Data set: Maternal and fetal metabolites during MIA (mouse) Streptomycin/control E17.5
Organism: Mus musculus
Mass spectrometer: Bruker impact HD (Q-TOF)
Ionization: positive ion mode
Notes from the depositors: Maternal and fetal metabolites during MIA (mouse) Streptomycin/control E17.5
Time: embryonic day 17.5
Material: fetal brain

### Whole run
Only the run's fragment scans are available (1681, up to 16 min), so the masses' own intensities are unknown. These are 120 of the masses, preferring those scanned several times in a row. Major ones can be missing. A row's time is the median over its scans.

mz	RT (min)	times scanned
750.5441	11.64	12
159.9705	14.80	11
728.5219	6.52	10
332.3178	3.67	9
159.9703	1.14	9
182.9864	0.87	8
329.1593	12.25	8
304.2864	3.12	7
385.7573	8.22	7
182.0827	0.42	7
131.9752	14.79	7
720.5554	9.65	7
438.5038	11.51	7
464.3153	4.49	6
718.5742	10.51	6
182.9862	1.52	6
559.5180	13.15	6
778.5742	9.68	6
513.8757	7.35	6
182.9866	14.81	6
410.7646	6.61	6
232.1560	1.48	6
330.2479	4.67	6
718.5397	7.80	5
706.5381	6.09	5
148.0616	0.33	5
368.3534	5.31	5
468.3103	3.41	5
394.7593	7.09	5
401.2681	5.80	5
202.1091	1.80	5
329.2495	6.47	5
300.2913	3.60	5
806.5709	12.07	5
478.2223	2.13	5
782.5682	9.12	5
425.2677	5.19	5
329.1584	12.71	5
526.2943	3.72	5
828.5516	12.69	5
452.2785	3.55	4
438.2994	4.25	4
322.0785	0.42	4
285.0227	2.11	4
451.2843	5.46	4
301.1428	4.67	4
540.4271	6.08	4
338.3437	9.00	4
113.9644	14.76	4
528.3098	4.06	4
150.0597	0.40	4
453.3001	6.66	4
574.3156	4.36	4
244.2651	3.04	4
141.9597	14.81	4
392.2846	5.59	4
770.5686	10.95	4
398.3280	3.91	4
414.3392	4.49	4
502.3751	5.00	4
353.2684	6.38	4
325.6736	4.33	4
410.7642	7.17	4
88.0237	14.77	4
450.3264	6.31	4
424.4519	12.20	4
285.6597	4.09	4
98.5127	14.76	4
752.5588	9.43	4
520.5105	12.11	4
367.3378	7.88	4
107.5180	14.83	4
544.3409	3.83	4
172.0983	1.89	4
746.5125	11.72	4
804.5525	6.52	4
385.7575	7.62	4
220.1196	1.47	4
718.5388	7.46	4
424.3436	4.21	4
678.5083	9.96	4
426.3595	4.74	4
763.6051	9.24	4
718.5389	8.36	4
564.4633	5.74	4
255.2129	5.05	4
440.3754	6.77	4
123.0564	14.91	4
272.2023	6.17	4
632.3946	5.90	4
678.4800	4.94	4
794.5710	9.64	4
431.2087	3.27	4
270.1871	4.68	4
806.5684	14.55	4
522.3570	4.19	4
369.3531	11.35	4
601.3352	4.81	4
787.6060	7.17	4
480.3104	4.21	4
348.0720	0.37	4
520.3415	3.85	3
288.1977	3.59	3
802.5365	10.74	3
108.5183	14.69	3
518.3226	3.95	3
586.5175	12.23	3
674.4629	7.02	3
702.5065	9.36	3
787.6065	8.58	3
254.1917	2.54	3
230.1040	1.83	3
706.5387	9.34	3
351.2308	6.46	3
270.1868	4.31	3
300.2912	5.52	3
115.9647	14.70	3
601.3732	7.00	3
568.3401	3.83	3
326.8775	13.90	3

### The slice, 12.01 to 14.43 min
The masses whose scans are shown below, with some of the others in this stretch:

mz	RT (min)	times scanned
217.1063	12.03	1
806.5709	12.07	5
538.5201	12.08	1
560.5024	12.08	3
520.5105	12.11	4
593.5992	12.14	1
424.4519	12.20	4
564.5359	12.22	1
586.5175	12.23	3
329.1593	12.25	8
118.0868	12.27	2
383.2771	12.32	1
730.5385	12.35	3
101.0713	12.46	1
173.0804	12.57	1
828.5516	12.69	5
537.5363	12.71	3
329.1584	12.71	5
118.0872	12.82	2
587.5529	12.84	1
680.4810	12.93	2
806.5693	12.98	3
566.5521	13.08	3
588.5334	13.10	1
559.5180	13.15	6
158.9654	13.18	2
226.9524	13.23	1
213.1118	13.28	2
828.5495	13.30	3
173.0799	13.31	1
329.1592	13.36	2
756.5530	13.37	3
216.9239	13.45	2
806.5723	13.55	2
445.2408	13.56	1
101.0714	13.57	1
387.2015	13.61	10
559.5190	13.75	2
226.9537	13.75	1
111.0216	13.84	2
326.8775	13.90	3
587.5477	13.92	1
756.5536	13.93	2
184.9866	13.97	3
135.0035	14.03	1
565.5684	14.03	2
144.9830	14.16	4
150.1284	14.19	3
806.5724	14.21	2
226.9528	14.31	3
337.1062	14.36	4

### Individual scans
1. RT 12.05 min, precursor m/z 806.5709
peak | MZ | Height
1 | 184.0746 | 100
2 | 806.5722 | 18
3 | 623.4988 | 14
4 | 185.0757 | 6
Level 3: PC 38:6 | C46H80NO8P | [M+H]+. Only the total of carbons and double bonds is known.
Peak formulas, by exact mass: 184.0746 C5H15NO4P+; 806.5722 precursor

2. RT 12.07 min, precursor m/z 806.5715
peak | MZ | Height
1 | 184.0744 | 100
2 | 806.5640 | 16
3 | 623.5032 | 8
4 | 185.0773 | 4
Likely formula C46H80NO8P ([M+H]+, ion C46H81NO8P+). Likely class: Glycerophospholipids.
Peak formulas, by exact mass: 184.0744 C5H15NO4P+; 806.5640 precursor

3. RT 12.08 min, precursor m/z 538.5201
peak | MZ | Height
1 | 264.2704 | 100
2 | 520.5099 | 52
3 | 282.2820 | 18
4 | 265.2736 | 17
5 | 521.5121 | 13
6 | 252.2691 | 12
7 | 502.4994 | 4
The fragments point to ceramide: Cer 18:1;O2/16:0, C34H67NO3, [M+H]+.
Peak formulas, by exact mass: 252.2691 C17H34N+; 264.2704 C18H34N+; 282.2820 C18H36NO+; 502.4994 C34H64NO+ (loss of 2 H2O); 520.5099 C34H66NO2+ (loss of H2O)

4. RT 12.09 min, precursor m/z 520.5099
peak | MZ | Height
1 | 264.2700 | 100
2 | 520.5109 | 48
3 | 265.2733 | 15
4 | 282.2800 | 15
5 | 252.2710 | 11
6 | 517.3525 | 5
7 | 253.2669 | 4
Comes out with scan 3, and the two masses fit one molecule, C34H67NO3, as [M+H]+ there and [M+H-H2O]+ here. The ion is then C34H66NO2+.
Peak formulas, by exact mass: 252.2710 C17H34N+; 264.2700 C18H34N+; 282.2800 C18H36NO+; 520.5109 precursor

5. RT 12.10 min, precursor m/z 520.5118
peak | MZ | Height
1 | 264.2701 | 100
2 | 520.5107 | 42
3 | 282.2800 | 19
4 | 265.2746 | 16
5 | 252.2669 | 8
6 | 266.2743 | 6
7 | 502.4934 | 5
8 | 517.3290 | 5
Comes out with scan 3, and together they fit one molecule, C34H67NO3, as [M+H]+ there and [M+H-H2O]+ here. So this ion is probably C34H66NO2+.
Peak formulas, by exact mass: 264.2701 C18H34N+; 282.2800 C18H36NO+; 520.5107 precursor

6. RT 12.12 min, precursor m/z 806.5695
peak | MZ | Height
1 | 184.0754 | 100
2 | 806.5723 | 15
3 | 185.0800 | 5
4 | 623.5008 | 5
Likely formula C46H80NO8P ([M+H]+, ion C46H81NO8P+). Likely class: Glycerophospholipids.

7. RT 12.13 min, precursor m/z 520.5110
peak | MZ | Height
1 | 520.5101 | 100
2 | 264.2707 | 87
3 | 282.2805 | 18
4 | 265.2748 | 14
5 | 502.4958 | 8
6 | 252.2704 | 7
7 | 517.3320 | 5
Comes out with scan 3, and together they fit one molecule, C34H67NO3, as [M+H]+ there and [M+H-H2O]+ here. The ion is then C34H66NO2+.
Peak formulas, by exact mass: 252.2704 C17H34N+; 264.2707 C18H34N+; 282.2805 C18H36NO+; 502.4958 C34H64NO+ (loss of H2O); 520.5101 precursor

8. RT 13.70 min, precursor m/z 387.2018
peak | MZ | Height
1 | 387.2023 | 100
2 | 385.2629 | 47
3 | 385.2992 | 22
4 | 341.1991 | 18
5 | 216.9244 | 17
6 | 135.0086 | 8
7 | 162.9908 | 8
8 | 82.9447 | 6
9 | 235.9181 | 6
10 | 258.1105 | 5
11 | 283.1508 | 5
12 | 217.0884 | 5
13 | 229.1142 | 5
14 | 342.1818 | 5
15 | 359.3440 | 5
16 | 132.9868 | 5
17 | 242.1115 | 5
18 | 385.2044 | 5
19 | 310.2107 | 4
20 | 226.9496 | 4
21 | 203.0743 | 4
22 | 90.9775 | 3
Losses from the precursor: CH3NO to 342.1818, CH2O2 to 341.1991. No formula scored well. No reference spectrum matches.

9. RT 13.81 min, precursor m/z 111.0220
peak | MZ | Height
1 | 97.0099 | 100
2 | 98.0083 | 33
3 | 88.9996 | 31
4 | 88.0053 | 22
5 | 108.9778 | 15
Ion formula probably C2H8O3P+. A better scan would help confirm this. Some main peaks are unassigned, so the spectrum may be mixed.

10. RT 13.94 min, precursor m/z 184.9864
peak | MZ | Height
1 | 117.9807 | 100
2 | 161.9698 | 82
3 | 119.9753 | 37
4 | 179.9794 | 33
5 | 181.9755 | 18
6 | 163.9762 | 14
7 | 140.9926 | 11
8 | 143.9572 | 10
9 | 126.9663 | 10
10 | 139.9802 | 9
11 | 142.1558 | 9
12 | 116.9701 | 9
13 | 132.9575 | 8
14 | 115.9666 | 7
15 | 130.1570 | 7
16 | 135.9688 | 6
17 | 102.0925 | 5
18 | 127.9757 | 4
Reads as inorganic or metal-containing ion.

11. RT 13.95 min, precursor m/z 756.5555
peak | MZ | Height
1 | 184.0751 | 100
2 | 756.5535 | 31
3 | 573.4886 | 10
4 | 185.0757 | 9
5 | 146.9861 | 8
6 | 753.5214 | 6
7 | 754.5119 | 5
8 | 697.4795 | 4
Likely formula C42H78NO8P ([M+H]+, ion C42H79NO8P+). Likely class: Glycerophospholipids.
Peak formulas, by exact mass: 146.9861 C4H4O4P+; 573.4886 C37H65O4+; 697.4795 C39H70O8P+ (loss of C3H9N); 756.5535 precursor

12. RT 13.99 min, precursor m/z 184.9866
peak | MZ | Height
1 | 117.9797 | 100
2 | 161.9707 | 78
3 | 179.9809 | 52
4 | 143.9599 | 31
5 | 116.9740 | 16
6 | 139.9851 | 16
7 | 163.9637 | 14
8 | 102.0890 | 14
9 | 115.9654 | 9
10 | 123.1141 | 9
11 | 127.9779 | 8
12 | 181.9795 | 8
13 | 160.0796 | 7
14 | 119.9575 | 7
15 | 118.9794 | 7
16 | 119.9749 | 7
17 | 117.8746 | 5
Reads as inorganic or metal-containing ion.

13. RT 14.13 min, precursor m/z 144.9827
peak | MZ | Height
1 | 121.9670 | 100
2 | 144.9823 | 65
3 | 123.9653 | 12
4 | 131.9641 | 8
Reads as inorganic or metal-containing ion.

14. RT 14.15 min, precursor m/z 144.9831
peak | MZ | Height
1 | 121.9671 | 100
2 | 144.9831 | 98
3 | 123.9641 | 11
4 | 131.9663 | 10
Reads as inorganic or metal-containing ion.

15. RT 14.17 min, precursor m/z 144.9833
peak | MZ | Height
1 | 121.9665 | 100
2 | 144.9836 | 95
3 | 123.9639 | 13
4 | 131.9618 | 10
Reads as inorganic or metal-containing ion.

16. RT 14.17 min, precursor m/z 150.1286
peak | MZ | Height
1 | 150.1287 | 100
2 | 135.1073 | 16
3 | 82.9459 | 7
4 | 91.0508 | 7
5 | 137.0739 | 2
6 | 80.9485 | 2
Ion formula probably C10H16N+. A better scan would help confirm this.

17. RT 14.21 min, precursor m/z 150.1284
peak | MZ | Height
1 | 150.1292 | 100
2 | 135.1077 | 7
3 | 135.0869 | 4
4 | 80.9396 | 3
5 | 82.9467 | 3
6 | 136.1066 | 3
Ion formula probably C10H16N+.

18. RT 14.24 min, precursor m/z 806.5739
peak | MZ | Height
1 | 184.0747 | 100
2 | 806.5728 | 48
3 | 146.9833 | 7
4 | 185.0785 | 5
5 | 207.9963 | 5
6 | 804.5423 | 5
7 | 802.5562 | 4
Likely the lipid PC 38:6 (C46H80NO8P, [M+H]+).
Peak formulas, by exact mass: 146.9833 C4H4O4P+; 184.0747 C5H15NO4P+; 806.5728 precursor

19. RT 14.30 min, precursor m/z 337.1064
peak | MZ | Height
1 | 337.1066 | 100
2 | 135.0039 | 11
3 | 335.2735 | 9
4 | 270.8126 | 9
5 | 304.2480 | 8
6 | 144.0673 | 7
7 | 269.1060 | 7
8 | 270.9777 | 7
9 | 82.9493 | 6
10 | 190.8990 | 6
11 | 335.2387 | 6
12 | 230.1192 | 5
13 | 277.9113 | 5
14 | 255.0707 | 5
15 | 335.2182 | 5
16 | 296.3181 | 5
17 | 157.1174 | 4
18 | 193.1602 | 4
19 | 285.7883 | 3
Ion formula probably C18H18NaO5+. A better scan would help confirm this.

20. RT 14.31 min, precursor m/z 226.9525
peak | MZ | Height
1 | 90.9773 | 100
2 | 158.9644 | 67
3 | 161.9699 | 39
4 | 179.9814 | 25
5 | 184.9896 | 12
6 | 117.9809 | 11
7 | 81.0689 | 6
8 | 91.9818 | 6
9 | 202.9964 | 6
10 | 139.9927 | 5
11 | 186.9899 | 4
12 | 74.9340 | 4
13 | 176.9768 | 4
Reads as salt cluster ion.

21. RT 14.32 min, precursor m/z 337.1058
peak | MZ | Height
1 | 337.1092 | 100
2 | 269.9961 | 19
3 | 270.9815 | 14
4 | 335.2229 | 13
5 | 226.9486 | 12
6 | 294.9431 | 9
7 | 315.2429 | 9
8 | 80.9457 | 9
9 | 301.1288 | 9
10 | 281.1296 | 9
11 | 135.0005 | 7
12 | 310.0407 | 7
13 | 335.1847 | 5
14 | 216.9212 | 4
Ion formula probably C18H18NaO5+. A better scan would help confirm this.

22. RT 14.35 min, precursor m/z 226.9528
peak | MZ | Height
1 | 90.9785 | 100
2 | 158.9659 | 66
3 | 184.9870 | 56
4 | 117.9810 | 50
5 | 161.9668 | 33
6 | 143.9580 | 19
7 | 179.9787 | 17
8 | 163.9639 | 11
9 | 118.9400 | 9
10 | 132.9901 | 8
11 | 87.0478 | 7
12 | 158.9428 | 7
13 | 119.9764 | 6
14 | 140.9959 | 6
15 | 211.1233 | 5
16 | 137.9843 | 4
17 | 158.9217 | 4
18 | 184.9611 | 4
Reads as salt cluster ion. A better scan would help confirm this.

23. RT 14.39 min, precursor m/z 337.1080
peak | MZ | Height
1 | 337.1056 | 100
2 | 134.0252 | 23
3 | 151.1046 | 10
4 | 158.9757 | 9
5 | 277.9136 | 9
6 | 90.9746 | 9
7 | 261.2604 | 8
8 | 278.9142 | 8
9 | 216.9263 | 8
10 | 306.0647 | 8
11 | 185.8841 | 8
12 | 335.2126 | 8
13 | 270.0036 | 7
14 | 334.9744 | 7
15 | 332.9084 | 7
Ion formula probably C18H18NaO5+. A better scan would help confirm this.

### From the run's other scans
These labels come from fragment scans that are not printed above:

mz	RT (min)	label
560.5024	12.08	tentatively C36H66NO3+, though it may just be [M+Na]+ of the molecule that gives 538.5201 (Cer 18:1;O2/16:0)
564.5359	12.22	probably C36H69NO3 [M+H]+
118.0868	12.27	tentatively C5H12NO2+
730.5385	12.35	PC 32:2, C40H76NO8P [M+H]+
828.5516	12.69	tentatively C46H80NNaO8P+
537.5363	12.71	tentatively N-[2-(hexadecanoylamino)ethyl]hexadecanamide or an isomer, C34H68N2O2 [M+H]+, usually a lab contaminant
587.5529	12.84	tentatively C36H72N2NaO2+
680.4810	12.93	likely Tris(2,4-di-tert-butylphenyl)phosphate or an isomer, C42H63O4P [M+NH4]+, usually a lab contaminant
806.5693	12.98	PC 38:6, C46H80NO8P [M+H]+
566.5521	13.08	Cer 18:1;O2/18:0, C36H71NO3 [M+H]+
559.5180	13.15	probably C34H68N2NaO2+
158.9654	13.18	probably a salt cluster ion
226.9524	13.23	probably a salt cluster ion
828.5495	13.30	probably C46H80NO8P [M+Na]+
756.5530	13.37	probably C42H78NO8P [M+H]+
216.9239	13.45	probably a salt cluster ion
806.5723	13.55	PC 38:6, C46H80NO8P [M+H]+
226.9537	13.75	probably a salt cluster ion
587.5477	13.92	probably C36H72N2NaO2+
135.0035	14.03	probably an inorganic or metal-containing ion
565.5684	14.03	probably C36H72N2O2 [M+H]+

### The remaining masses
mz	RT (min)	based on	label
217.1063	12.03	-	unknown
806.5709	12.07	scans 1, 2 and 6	PC 38:6, C46H80NO8P [M+H]+
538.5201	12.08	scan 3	Cer 18:1;O2/16:0, C34H67NO3 [M+H]+
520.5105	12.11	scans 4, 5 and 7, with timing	probably [M+H-H2O]+ of the molecule that gives 538.5201 (Cer 18:1;O2/16:0)
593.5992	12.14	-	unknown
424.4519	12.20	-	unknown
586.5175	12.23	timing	probably [M+Na]+ of the molecule that gives 564.5359 (C36H69NO3)
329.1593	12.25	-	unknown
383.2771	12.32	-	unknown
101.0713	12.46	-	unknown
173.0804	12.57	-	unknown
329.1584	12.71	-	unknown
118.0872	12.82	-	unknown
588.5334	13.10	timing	probably [M+Na]+ of the molecule that gives 566.5521 (Cer 18:1;O2/18:0)
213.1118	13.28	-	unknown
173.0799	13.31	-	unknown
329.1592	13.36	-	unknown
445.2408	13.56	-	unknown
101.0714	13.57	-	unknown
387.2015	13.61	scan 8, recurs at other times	unknown (perhaps background, or a peak's tail)
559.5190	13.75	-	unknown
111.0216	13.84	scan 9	tentatively C2H8O3P+ (the spectrum may be mixed)
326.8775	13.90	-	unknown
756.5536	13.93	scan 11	probably C42H78NO8P [M+H]+
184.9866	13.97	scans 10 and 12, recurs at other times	probably an inorganic or metal-containing ion (perhaps background, or a peak's tail)
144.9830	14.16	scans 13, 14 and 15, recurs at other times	probably an inorganic or metal-containing ion (perhaps background, or a peak's tail)
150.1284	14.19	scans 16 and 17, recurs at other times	tentatively C10H16N+ (perhaps background, or a peak's tail)
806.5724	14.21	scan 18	likely PC 38:6, C46H80NO8P [M+H]+
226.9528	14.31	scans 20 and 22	probably a salt cluster ion
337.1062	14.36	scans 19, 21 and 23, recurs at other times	tentatively C18H18NaO5+ (perhaps background, or a peak's tail)

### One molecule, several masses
- At 12.08 min, 2 masses probably come from one molecule, Cer 18:1;O2/16:0 (C34H67NO3): 538.5201 [M+H]+ and 520.5105 [M+H-H2O]+.
- At 12.22 min, 2 masses probably come from one molecule, C36H69NO3: 564.5359 [M+H]+ and 586.5175 [M+Na]+.
- At 13.08 min, 2 masses probably come from one molecule, Cer 18:1;O2/18:0 (C36H71NO3): 566.5521 [M+H]+ and 588.5334 [M+Na]+.